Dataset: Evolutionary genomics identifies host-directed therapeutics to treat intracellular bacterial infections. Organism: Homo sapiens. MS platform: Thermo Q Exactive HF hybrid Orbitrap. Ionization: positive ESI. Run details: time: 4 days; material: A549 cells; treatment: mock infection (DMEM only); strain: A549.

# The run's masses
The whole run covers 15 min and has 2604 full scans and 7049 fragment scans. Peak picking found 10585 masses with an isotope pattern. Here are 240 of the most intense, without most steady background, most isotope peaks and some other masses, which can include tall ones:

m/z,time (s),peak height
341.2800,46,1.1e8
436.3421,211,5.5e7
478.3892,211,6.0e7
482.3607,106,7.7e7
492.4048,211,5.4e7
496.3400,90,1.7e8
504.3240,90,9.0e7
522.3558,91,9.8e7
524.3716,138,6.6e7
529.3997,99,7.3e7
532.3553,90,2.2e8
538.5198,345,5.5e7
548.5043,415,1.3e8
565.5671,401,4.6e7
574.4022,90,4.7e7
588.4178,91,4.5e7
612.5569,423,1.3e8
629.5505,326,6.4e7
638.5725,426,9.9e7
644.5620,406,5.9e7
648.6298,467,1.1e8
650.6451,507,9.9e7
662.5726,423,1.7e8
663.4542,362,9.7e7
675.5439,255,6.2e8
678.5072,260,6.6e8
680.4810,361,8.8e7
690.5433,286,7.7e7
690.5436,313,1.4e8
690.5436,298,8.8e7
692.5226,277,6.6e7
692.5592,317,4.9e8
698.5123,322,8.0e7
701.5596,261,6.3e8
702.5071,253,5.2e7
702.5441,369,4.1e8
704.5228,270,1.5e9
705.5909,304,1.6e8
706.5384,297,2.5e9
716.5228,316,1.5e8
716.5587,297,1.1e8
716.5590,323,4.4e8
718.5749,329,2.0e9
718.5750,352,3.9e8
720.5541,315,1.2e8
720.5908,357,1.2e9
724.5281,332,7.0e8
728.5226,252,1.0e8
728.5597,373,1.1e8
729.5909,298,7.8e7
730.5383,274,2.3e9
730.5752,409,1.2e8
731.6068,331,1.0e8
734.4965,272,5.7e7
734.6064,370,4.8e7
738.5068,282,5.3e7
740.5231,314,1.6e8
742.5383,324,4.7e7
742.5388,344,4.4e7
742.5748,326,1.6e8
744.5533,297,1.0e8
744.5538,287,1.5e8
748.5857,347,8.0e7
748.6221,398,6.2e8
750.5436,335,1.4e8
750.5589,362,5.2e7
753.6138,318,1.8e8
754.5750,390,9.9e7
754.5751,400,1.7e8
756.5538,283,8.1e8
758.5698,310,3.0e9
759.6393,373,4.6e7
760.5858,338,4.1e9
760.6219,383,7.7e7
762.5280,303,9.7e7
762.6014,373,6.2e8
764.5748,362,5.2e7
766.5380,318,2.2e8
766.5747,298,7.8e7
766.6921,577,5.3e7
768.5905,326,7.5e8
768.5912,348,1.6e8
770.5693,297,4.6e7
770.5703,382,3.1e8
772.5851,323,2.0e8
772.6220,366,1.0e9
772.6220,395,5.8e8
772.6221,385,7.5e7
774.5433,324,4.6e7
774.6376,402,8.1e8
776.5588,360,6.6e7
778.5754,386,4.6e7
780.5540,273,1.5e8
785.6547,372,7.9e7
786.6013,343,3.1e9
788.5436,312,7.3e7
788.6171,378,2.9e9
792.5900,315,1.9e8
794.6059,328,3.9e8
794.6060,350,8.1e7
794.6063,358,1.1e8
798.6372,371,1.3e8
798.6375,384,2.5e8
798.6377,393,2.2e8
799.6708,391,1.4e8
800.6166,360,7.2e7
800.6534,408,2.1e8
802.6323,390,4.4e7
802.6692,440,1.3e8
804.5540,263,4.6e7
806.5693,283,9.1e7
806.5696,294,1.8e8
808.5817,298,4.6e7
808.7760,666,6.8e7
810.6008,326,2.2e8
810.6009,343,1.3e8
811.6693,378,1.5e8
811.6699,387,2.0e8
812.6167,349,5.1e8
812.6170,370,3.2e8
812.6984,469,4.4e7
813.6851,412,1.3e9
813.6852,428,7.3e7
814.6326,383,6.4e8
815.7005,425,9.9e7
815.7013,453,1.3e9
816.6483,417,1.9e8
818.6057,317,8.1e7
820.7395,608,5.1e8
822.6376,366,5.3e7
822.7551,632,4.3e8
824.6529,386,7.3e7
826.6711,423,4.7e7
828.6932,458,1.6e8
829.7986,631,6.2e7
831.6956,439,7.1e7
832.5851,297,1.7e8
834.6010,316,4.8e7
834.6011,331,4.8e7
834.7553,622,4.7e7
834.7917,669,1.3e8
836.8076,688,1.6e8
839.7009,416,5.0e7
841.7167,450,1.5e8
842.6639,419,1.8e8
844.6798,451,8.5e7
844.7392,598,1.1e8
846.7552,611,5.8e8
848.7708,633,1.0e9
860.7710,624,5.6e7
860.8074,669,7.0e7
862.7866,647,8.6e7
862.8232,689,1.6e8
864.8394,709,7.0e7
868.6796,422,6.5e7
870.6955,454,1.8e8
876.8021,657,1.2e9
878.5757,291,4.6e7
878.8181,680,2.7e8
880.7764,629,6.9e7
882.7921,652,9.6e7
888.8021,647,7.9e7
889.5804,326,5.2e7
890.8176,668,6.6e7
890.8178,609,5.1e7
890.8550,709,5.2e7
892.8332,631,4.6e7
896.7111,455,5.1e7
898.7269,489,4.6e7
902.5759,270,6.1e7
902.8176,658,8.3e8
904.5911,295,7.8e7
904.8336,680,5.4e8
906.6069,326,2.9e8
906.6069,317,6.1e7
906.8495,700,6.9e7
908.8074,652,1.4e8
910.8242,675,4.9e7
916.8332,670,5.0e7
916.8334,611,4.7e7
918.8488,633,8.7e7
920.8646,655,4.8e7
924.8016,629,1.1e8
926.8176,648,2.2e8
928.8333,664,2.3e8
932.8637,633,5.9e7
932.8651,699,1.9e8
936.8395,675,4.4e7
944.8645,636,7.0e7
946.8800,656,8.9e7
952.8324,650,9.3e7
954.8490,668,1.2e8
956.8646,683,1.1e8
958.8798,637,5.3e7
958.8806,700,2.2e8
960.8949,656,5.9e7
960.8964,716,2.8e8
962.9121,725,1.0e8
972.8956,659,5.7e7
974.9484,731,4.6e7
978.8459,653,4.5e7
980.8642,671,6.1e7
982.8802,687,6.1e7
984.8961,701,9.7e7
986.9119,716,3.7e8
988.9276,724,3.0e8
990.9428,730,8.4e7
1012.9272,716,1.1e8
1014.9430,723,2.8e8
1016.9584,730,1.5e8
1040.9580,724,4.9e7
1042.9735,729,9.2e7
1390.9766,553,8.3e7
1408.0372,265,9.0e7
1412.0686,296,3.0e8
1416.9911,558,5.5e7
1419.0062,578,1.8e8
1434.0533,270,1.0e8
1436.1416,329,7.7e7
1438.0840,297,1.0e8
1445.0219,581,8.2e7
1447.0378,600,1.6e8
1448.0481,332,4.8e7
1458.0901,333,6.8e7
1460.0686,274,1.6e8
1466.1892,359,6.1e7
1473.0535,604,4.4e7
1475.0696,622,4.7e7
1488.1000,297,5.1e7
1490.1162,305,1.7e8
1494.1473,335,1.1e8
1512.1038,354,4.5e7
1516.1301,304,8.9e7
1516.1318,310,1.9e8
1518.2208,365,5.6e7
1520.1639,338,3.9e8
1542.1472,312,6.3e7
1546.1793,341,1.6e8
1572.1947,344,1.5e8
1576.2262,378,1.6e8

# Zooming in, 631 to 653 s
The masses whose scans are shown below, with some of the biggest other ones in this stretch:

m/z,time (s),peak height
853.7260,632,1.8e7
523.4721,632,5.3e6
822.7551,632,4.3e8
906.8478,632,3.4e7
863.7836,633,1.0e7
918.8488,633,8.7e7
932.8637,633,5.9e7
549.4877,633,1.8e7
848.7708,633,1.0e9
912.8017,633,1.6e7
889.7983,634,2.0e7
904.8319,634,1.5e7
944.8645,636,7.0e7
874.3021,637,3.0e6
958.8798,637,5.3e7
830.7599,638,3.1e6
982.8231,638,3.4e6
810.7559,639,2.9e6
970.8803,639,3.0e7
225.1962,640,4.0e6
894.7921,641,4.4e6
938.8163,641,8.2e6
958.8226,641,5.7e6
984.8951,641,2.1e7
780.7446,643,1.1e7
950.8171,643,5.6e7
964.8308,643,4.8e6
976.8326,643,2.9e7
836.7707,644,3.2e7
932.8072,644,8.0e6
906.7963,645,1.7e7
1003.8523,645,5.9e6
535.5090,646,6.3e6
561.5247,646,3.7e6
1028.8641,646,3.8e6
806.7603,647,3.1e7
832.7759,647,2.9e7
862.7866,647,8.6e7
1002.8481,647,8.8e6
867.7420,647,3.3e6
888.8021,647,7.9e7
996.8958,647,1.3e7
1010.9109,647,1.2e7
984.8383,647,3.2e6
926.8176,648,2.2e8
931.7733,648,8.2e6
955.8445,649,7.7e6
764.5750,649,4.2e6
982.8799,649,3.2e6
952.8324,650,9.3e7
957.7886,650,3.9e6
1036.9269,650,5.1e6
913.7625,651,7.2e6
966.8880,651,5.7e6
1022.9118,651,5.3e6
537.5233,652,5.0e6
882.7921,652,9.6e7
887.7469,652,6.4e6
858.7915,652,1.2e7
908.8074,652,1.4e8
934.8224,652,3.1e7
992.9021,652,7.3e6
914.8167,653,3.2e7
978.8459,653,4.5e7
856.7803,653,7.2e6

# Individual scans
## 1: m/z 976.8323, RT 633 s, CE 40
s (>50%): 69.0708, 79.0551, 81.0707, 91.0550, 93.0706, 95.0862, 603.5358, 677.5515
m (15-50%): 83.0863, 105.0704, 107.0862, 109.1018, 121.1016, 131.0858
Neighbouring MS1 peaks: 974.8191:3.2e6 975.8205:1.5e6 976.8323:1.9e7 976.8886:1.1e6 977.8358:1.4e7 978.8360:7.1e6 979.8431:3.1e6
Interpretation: The ion is C63H110NO6+. Class: Glycerolipids.
Annotated peaks:
69.0708 = C5H9+
79.0551 = C6H7+
81.0707 = C6H9+
83.0863 = C6H11+
91.0550 = C7H7+
93.0706 = C7H9+
95.0862 = C7H11+
105.0704 = C8H9+
107.0862 = C8H11+
109.1018 = C8H13+
121.1016 = C9H13+
131.0858 = C10H11+

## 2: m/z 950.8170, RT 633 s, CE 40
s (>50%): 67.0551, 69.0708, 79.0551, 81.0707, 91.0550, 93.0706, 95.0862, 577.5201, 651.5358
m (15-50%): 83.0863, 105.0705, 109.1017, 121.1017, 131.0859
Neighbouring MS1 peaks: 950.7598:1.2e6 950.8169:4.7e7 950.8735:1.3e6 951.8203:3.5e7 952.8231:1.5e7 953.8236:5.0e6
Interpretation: The ion is C61H108NO6+.
Annotated peaks:
67.0551 = C5H7+
69.0708 = C5H9+
79.0551 = C6H7+
81.0707 = C6H9+
83.0863 = C6H11+
91.0550 = C7H7+
93.0706 = C7H9+
95.0862 = C7H11+
105.0705 = C8H9+
109.1017 = C8H13+
121.1017 = C9H13+
131.0859 = C10H11+

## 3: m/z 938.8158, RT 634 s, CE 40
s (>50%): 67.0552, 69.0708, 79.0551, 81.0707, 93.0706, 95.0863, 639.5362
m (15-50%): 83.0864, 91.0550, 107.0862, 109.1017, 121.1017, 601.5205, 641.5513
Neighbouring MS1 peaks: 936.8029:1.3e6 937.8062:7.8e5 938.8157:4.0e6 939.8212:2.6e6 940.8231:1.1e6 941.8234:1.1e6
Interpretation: [M+NH4]+ of TG 57:6, C60H104O6 (rule-based lipid annotation). Sum composition; the individual chains are not resolved.
Annotated peaks:
67.0552 = C5H7+
69.0708 = C5H9+
79.0551 = C6H7+
81.0707 = C6H9+
83.0864 = C6H11+
91.0550 = C7H7+
93.0706 = C7H9+
95.0863 = C7H11+
107.0862 = C8H11+
109.1017 = C8H13+
121.1017 = C9H13+

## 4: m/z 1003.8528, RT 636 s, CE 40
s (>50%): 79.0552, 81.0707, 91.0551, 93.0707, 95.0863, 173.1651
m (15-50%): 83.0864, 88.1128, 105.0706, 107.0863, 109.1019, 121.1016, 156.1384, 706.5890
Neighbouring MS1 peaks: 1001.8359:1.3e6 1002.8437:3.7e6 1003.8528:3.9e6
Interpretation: The ion is C65H112NO6+. Class: Glycerolipids. The selected precursor is its M+1 isotope peak.

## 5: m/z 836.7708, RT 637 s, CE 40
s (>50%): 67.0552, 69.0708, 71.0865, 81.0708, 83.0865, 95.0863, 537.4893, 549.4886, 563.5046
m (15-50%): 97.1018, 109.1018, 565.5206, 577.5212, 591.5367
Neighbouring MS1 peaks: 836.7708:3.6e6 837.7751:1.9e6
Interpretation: [M+NH4]+ of TG 49:1, C52H98O6 (rule-based lipid annotation).
Annotated peaks:
67.0552 = C5H7+
69.0708 = C5H9+
71.0865 = C5H11+
81.0708 = C6H9+
83.0865 = C6H11+
95.0863 = C7H11+
97.1018 = C7H13+
109.1018 = C8H13+
577.5212 = C37H69O4+
591.5367 = C38H71O4+

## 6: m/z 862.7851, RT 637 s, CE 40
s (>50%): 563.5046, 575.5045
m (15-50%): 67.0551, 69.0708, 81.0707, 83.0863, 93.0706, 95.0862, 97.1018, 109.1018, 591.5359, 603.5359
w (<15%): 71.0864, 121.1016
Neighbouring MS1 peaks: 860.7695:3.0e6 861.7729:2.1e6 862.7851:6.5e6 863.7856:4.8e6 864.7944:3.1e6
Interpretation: [M+NH4]+ of TG 51:2, C54H100O6 (rule-based lipid annotation).
Annotated peaks:
67.0551 = C5H7+
69.0708 = C5H9+
71.0864 = C5H11+
81.0707 = C6H9+
83.0863 = C6H11+
93.0706 = C7H9+
95.0862 = C7H11+
97.1018 = C7H13+
109.1018 = C8H13+
121.1016 = C9H13+

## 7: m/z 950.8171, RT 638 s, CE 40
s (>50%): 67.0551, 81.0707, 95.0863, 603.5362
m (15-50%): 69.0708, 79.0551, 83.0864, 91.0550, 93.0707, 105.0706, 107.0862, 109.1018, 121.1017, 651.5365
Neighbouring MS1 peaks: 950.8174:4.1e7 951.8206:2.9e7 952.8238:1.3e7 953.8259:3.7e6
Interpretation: Level 3: TG 58:7 | C61H104O6 | [M+NH4]+.
Annotated peaks:
67.0551 = C5H7+
69.0708 = C5H9+
79.0551 = C6H7+
81.0707 = C6H9+
83.0864 = C6H11+
91.0550 = C7H7+
93.0707 = C7H9+
95.0863 = C7H11+
105.0706 = C8H9+
107.0862 = C8H11+
109.1018 = C8H13+
121.1017 = C9H13+

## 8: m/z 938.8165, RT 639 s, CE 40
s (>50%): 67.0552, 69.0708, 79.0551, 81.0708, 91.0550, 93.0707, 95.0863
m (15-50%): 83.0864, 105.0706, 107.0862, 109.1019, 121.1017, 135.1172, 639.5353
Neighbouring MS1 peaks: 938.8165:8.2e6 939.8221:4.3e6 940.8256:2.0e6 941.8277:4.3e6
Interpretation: The ion is C60H108NO6+.
Annotated peaks:
67.0552 = C5H7+
69.0708 = C5H9+
79.0551 = C6H7+
81.0708 = C6H9+
83.0864 = C6H11+
91.0550 = C7H7+
93.0707 = C7H9+
95.0863 = C7H11+
105.0706 = C8H9+
107.0862 = C8H11+
109.1019 = C8H13+
121.1017 = C9H13+
135.1172 = C10H15+

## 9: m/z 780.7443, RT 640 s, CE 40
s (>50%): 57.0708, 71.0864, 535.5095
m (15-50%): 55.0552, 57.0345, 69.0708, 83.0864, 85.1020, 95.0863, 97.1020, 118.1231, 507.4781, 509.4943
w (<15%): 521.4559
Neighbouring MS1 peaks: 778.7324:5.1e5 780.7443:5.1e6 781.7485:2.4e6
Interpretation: The ion is C49H98NO5+. Class: Glycerolipids.
Annotated peaks:
55.0552 = C4H7+
57.0345 = C3H5O+
57.0708 = C4H9+
69.0708 = C5H9+
71.0864 = C5H11+
83.0864 = C6H11+
85.1020 = C6H13+
95.0863 = C7H11+
97.1020 = C7H13+

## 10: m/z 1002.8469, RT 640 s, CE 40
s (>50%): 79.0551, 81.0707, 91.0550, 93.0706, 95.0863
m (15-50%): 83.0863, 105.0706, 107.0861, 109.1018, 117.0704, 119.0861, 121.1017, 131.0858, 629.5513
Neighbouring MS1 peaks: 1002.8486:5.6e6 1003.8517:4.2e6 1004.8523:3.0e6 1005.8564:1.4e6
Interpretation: The ion is C65H112NO6+.
Annotated peaks:
79.0551 = C6H7+
81.0707 = C6H9+
83.0863 = C6H11+
91.0550 = C7H7+
93.0706 = C7H9+
95.0863 = C7H11+
105.0706 = C8H9+
107.0861 = C8H11+
109.1018 = C8H13+
117.0704 = C9H9+
119.0861 = C9H11+
121.1017 = C9H13+
131.0858 = C10H11+

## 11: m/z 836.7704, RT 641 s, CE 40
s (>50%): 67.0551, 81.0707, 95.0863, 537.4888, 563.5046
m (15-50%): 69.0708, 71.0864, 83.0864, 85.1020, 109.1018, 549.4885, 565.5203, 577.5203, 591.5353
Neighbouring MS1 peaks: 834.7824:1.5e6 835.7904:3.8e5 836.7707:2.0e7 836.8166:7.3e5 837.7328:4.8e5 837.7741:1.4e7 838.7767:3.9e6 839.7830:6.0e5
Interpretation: [M+NH4]+ of TG 49:1, C52H98O6 (rule-based lipid annotation).
Annotated peaks:
67.0551 = C5H7+
69.0708 = C5H9+
71.0864 = C5H11+
81.0707 = C6H9+
83.0864 = C6H11+
85.1020 = C6H13+
95.0863 = C7H11+
109.1018 = C8H13+

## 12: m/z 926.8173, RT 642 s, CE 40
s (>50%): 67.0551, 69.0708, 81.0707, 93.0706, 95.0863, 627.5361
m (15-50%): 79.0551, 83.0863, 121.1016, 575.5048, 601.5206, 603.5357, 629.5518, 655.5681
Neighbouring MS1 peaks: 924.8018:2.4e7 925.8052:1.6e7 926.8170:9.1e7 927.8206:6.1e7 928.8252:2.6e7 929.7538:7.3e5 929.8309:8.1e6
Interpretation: Level 3: TG 56:5 | C59H104O6 | [M+NH4]+.
Annotated peaks:
67.0551 = C5H7+
69.0708 = C5H9+
79.0551 = C6H7+
81.0707 = C6H9+
83.0863 = C6H11+
93.0706 = C7H9+
95.0863 = C7H11+
121.1016 = C9H13+
655.5681 = C43H75O4+

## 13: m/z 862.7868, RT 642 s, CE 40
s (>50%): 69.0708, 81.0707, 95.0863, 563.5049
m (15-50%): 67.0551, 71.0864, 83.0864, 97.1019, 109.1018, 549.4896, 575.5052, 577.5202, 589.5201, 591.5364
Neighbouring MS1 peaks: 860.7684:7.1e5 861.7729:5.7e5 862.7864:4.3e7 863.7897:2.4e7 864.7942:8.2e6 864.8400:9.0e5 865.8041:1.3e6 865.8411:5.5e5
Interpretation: triacylglycerol; TG 51:2; C54H100O6; [M+NH4]+.
Annotated peaks:
67.0551 = C5H7+
69.0708 = C5H9+
71.0864 = C5H11+
81.0707 = C6H9+
83.0864 = C6H11+
95.0863 = C7H11+
97.1019 = C7H13+
109.1018 = C8H13+
549.4896 = C35H65O4+

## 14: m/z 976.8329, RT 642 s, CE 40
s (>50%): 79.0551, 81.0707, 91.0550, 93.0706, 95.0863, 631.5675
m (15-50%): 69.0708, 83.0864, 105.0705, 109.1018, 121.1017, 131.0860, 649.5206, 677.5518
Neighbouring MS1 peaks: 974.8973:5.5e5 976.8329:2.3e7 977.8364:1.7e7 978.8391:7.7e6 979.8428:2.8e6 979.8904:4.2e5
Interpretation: Level 3: TG 60:8 | C63H106O6 | [M+NH4]+.
Annotated peaks:
69.0708 = C5H9+
79.0551 = C6H7+
81.0707 = C6H9+
83.0864 = C6H11+
91.0550 = C7H7+
93.0706 = C7H9+
95.0863 = C7H11+
105.0705 = C8H9+
109.1018 = C8H13+
121.1017 = C9H13+
131.0860 = C10H11+

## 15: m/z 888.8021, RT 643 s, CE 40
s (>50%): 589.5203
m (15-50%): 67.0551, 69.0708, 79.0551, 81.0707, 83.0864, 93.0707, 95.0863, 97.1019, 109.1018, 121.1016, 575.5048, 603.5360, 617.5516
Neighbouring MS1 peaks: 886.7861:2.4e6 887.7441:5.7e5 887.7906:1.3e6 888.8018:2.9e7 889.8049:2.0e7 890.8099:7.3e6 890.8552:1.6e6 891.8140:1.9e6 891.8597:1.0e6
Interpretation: Lipid: TG 53:3 (C56H102O6, [M+NH4]+). Only the total of carbons and double bonds is known.
Annotated peaks:
67.0551 = C5H7+
69.0708 = C5H9+
79.0551 = C6H7+
81.0707 = C6H9+
83.0864 = C6H11+
93.0707 = C7H9+
95.0863 = C7H11+
97.1019 = C7H13+
109.1018 = C8H13+
121.1016 = C9H13+

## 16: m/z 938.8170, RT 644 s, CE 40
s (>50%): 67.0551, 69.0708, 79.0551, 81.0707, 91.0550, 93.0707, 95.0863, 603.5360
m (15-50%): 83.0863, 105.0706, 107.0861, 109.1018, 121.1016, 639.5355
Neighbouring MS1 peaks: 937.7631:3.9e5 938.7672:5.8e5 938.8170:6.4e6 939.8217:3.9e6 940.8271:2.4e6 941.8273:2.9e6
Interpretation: The ion is C60H108NO6+. Class: Glycerolipids.
Annotated peaks:
67.0551 = C5H7+
69.0708 = C5H9+
79.0551 = C6H7+
81.0707 = C6H9+
83.0863 = C6H11+
91.0550 = C7H7+
93.0707 = C7H9+
95.0863 = C7H11+
105.0706 = C8H9+
107.0861 = C8H11+
109.1018 = C8H13+
121.1016 = C9H13+

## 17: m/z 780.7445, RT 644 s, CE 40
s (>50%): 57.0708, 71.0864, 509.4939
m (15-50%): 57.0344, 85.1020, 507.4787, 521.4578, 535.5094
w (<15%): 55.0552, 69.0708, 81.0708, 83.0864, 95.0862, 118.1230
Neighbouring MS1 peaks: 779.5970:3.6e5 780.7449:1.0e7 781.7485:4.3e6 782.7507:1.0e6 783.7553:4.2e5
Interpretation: Likely formula C49H94O5 ([M+NH4]+, ion C49H98NO5+).
Annotated peaks:
55.0552 = C4H7+
57.0344 = C3H5O+
57.0708 = C4H9+
69.0708 = C5H9+
71.0864 = C5H11+
81.0708 = C6H9+
83.0864 = C6H11+
85.1020 = C6H13+
95.0862 = C7H11+

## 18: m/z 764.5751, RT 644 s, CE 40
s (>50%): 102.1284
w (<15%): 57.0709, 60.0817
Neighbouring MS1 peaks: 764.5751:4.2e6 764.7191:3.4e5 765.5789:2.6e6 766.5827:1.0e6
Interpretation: Fragments with one fitting formula: 102.1284 C6H16N+, 60.0817 C3H10N+.

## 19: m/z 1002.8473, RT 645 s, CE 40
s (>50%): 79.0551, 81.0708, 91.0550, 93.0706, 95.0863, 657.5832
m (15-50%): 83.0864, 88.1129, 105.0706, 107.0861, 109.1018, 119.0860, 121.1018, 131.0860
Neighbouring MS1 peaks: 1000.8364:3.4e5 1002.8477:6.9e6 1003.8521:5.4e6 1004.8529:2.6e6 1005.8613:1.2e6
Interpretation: The ion is C65H112NO6+.
Annotated peaks:
79.0551 = C6H7+
81.0708 = C6H9+
83.0864 = C6H11+
91.0550 = C7H7+
93.0706 = C7H9+
95.0863 = C7H11+
105.0706 = C8H9+
107.0861 = C8H11+
109.1018 = C8H13+
119.0860 = C9H11+
121.1018 = C9H13+
131.0860 = C10H11+

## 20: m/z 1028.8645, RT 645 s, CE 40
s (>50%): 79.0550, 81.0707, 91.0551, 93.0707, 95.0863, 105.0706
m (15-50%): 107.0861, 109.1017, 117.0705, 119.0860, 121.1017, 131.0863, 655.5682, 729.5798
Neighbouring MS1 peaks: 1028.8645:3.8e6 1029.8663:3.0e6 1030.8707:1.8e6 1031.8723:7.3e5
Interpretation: The ion is C67H114NO6+.
Annotated peaks:
79.0550 = C6H7+
81.0707 = C6H9+
91.0551 = C7H7+
93.0707 = C7H9+
95.0863 = C7H11+
105.0706 = C8H9+
107.0861 = C8H11+
109.1017 = C8H13+
117.0705 = C9H9+
119.0860 = C9H11+
121.1017 = C9H13+
131.0863 = C10H11+
655.5682 = C43H75O4+

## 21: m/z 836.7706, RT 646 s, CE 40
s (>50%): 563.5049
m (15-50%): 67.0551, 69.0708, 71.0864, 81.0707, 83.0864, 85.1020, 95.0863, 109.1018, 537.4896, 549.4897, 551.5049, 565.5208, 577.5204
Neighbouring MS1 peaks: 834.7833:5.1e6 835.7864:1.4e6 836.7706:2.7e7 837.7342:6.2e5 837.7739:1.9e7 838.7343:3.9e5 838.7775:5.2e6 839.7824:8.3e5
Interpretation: Lipid: TG 49:1 (C52H98O6, [M+NH4]+).
Annotated peaks:
67.0551 = C5H7+
69.0708 = C5H9+
71.0864 = C5H11+
81.0707 = C6H9+
83.0864 = C6H11+
85.1020 = C6H13+
95.0863 = C7H11+
109.1018 = C8H13+
537.4896 = C34H65O4+
549.4897 = C35H65O4+

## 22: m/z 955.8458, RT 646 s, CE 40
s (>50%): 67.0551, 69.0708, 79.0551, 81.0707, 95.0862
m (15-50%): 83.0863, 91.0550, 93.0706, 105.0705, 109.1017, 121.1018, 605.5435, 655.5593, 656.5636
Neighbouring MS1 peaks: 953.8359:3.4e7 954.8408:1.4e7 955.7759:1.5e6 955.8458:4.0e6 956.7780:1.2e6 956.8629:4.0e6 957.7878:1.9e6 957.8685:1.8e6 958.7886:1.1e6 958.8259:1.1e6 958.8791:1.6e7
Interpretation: The ion is C60H111N2O6+. Another ion of the same compound would help confirm this.
Annotated peaks:
67.0551 = C5H7+
69.0708 = C5H9+
79.0551 = C6H7+
81.0707 = C6H9+
83.0863 = C6H11+
91.0550 = C7H7+
93.0706 = C7H9+
95.0862 = C7H11+
105.0705 = C8H9+
109.1017 = C8H13+
121.1018 = C9H13+
605.5435 = C38H71NO4+•
655.5593 = C42H73NO4+•
656.5636 = C42H74NO4+

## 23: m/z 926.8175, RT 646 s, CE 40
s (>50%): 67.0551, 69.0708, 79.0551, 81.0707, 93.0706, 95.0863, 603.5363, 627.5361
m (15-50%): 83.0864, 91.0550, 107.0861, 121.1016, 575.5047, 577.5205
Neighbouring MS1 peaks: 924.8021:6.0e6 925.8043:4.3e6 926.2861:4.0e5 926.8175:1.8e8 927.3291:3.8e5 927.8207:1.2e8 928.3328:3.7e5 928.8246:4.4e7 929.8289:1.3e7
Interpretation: triacylglycerol; TG 56:5; C59H104O6; [M+NH4]+.
Annotated peaks:
67.0551 = C5H7+
69.0708 = C5H9+
79.0551 = C6H7+
81.0707 = C6H9+
83.0864 = C6H11+
91.0550 = C7H7+
93.0706 = C7H9+
95.0863 = C7H11+
107.0861 = C8H11+
121.1016 = C9H13+

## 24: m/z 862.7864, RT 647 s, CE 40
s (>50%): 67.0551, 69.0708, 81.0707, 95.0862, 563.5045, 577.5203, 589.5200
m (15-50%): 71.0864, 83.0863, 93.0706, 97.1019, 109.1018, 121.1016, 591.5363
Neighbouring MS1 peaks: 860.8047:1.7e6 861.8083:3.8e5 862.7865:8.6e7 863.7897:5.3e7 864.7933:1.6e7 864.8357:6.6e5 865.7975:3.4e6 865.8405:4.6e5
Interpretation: Level 3: TG 51:2 | C54H100O6 | [M+NH4]+.
Annotated peaks:
67.0551 = C5H7+
69.0708 = C5H9+
71.0864 = C5H11+
81.0707 = C6H9+
83.0863 = C6H11+
93.0706 = C7H9+
95.0862 = C7H11+
97.1019 = C7H13+
109.1018 = C8H13+
121.1016 = C9H13+

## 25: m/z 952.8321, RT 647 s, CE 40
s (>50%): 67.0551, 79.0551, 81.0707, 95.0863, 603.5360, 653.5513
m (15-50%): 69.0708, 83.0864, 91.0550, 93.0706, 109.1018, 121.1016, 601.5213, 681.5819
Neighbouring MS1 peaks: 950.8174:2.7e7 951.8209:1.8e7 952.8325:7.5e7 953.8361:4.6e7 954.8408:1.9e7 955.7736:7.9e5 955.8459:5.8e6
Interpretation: Level 3: TG 58:6 | C61H106O6 | [M+NH4]+.
Annotated peaks:
67.0551 = C5H7+
69.0708 = C5H9+
79.0551 = C6H7+
81.0707 = C6H9+
83.0864 = C6H11+
91.0550 = C7H7+
93.0706 = C7H9+
95.0863 = C7H11+
109.1018 = C8H13+
121.1016 = C9H13+
601.5213 = C39H69O4+

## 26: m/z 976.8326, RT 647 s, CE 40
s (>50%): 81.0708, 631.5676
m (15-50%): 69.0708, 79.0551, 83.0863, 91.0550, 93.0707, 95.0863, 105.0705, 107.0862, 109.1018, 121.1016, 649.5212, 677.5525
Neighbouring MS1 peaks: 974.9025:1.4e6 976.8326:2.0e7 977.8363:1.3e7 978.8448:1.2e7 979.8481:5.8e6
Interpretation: triacylglycerol; TG 60:8; C63H106O6; [M+NH4]+.
Annotated peaks:
69.0708 = C5H9+
79.0551 = C6H7+
81.0708 = C6H9+
83.0863 = C6H11+
91.0550 = C7H7+
93.0707 = C7H9+
95.0863 = C7H11+
105.0705 = C8H9+
107.0862 = C8H11+
109.1018 = C8H13+
121.1016 = C9H13+
649.5212 = C43H69O4+

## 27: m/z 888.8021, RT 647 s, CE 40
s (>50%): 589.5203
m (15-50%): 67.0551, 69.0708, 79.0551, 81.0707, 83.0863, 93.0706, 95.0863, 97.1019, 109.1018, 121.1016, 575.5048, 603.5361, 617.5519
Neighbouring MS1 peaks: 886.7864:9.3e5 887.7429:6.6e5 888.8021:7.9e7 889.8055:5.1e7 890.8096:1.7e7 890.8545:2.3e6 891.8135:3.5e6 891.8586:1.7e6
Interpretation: [M+NH4]+ of TG 53:3, C56H102O6 (rule-based lipid annotation).
Annotated peaks:
67.0551 = C5H7+
69.0708 = C5H9+
79.0551 = C6H7+
81.0707 = C6H9+
83.0863 = C6H11+
93.0706 = C7H9+
95.0863 = C7H11+
97.1019 = C7H13+
109.1018 = C8H13+
121.1016 = C9H13+

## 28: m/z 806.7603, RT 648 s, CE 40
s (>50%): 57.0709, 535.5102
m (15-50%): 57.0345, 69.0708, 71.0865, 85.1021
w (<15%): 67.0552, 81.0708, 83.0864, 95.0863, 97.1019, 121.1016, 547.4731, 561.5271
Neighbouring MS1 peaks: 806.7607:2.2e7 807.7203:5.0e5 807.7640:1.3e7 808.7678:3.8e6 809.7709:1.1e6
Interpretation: Likely formula C51H96O5 ([M+NH4]+, ion C51H100NO5+).
Annotated peaks:
57.0345 = C3H5O+
57.0709 = C4H9+
67.0552 = C5H7+
69.0708 = C5H9+
71.0865 = C5H11+
81.0708 = C6H9+
83.0864 = C6H11+
85.1021 = C6H13+
95.0863 = C7H11+
97.1019 = C7H13+
121.1016 = C9H13+
535.5102 = C35H67O3+
561.5271 = C37H69O3+

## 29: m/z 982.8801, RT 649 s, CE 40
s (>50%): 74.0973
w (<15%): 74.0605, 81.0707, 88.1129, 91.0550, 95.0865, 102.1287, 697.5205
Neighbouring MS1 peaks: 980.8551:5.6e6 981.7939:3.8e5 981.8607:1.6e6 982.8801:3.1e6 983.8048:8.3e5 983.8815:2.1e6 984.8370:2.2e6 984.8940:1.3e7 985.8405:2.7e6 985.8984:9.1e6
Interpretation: The ion is C63H116NO6+.

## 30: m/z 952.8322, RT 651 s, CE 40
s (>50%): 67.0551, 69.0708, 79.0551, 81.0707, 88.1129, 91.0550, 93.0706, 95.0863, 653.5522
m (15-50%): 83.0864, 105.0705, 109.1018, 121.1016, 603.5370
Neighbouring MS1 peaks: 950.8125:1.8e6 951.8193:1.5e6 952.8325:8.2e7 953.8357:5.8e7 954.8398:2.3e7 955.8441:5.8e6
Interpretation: The ion is C61H110NO6+.
Annotated peaks:
67.0551 = C5H7+
69.0708 = C5H9+
79.0551 = C6H7+
81.0707 = C6H9+
83.0864 = C6H11+
91.0550 = C7H7+
93.0706 = C7H9+
95.0863 = C7H11+
105.0705 = C8H9+
109.1018 = C8H13+
121.1016 = C9H13+
603.5370 = C39H71O4+

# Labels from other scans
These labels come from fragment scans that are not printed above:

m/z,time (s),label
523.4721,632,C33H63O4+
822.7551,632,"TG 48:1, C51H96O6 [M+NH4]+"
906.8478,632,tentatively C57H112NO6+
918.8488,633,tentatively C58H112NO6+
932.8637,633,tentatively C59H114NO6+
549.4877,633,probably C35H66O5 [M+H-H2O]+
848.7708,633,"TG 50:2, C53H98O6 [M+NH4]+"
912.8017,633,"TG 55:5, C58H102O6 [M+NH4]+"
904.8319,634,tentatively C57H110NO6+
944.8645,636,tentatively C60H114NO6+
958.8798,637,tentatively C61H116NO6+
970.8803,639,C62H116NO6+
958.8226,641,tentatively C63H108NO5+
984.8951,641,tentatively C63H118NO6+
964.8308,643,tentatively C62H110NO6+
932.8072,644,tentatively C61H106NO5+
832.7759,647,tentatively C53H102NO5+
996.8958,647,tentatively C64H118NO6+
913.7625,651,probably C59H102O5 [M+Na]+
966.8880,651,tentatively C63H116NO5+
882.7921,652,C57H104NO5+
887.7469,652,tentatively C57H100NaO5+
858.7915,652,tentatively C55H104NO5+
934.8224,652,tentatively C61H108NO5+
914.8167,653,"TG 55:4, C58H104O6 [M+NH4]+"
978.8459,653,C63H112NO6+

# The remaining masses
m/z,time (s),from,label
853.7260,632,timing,probably [M+Na]+ of the molecule that gives 848.7708 (TG 50:2)
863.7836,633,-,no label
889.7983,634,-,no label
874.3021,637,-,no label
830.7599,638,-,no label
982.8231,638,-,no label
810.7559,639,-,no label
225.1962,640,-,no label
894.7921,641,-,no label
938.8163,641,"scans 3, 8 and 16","TG 57:6, C60H104O6 [M+NH4]+"
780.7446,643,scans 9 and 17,probably C49H94O5 [M+NH4]+
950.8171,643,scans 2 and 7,"TG 58:7, C61H104O6 [M+NH4]+"
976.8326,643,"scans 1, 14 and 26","TG 60:8, C63H106O6 [M+NH4]+"
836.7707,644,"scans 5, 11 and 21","TG 49:1, C52H98O6 [M+NH4]+"
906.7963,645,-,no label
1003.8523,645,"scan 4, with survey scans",probably an isotope peak of 1002.8481
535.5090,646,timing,probably an in-source fragment of the molecule that gives 806.7603 (C51H96O5)
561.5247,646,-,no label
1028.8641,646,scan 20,C67H114NO6+
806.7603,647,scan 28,probably C51H96O5 [M+NH4]+
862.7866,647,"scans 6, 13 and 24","TG 51:2, C54H100O6 [M+NH4]+"
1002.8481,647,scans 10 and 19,C65H112NO6+
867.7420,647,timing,probably [M+Na]+ of the molecule that gives 862.7866 (TG 51:2)
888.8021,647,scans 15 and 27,"TG 53:3, C56H102O6 [M+NH4]+"
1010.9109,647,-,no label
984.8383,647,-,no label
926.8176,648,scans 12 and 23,"TG 56:5, C59H104O6 [M+NH4]+"
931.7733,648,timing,probably [M+Na]+ of the molecule that gives 926.8176 (TG 56:5)
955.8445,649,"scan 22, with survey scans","probably an isotope peak of 952.8324, and not the ion that its scan alone suggests"
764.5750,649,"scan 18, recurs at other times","no label (perhaps background, or a peak's tail)"
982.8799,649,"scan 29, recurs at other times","C63H116NO6+ (perhaps background, or a peak's tail)"
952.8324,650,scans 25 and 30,"TG 58:6, C61H106O6 [M+NH4]+"
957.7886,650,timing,probably [M+Na]+ of the molecule that gives 952.8324 (TG 58:6)
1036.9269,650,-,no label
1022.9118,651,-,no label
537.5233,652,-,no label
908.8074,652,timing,probably [M+NH4]+ of the molecule that gives 913.7625 (C59H102O5)
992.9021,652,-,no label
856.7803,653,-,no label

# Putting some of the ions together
- At 633 s, 2 masses probably come from one molecule, TG 50:2 (C53H98O6): 848.7708 [M+NH4]+ and 853.7260 [M+Na]+.
- At 647 s, 2 masses probably come from one molecule, TG 51:2 (C54H100O6): 862.7866 [M+NH4]+ and 867.7420 [M+Na]+.
- At 647 s, 2 masses probably come from one molecule, C51H96O5: 806.7603 [M+NH4]+ and 535.5090 fragment.
- At 648 s, 2 masses probably come from one molecule, TG 56:5 (C59H104O6): 926.8176 [M+NH4]+ and 931.7733 [M+Na]+.
- At 650 s, 2 masses probably come from one molecule, TG 58:6 (C61H106O6): 952.8324 [M+NH4]+ and 957.7886 [M+Na]+.
- At 651 s, 2 masses probably come from one molecule, C59H102O5: 913.7625 [M+Na]+ and 908.8074 [M+NH4]+.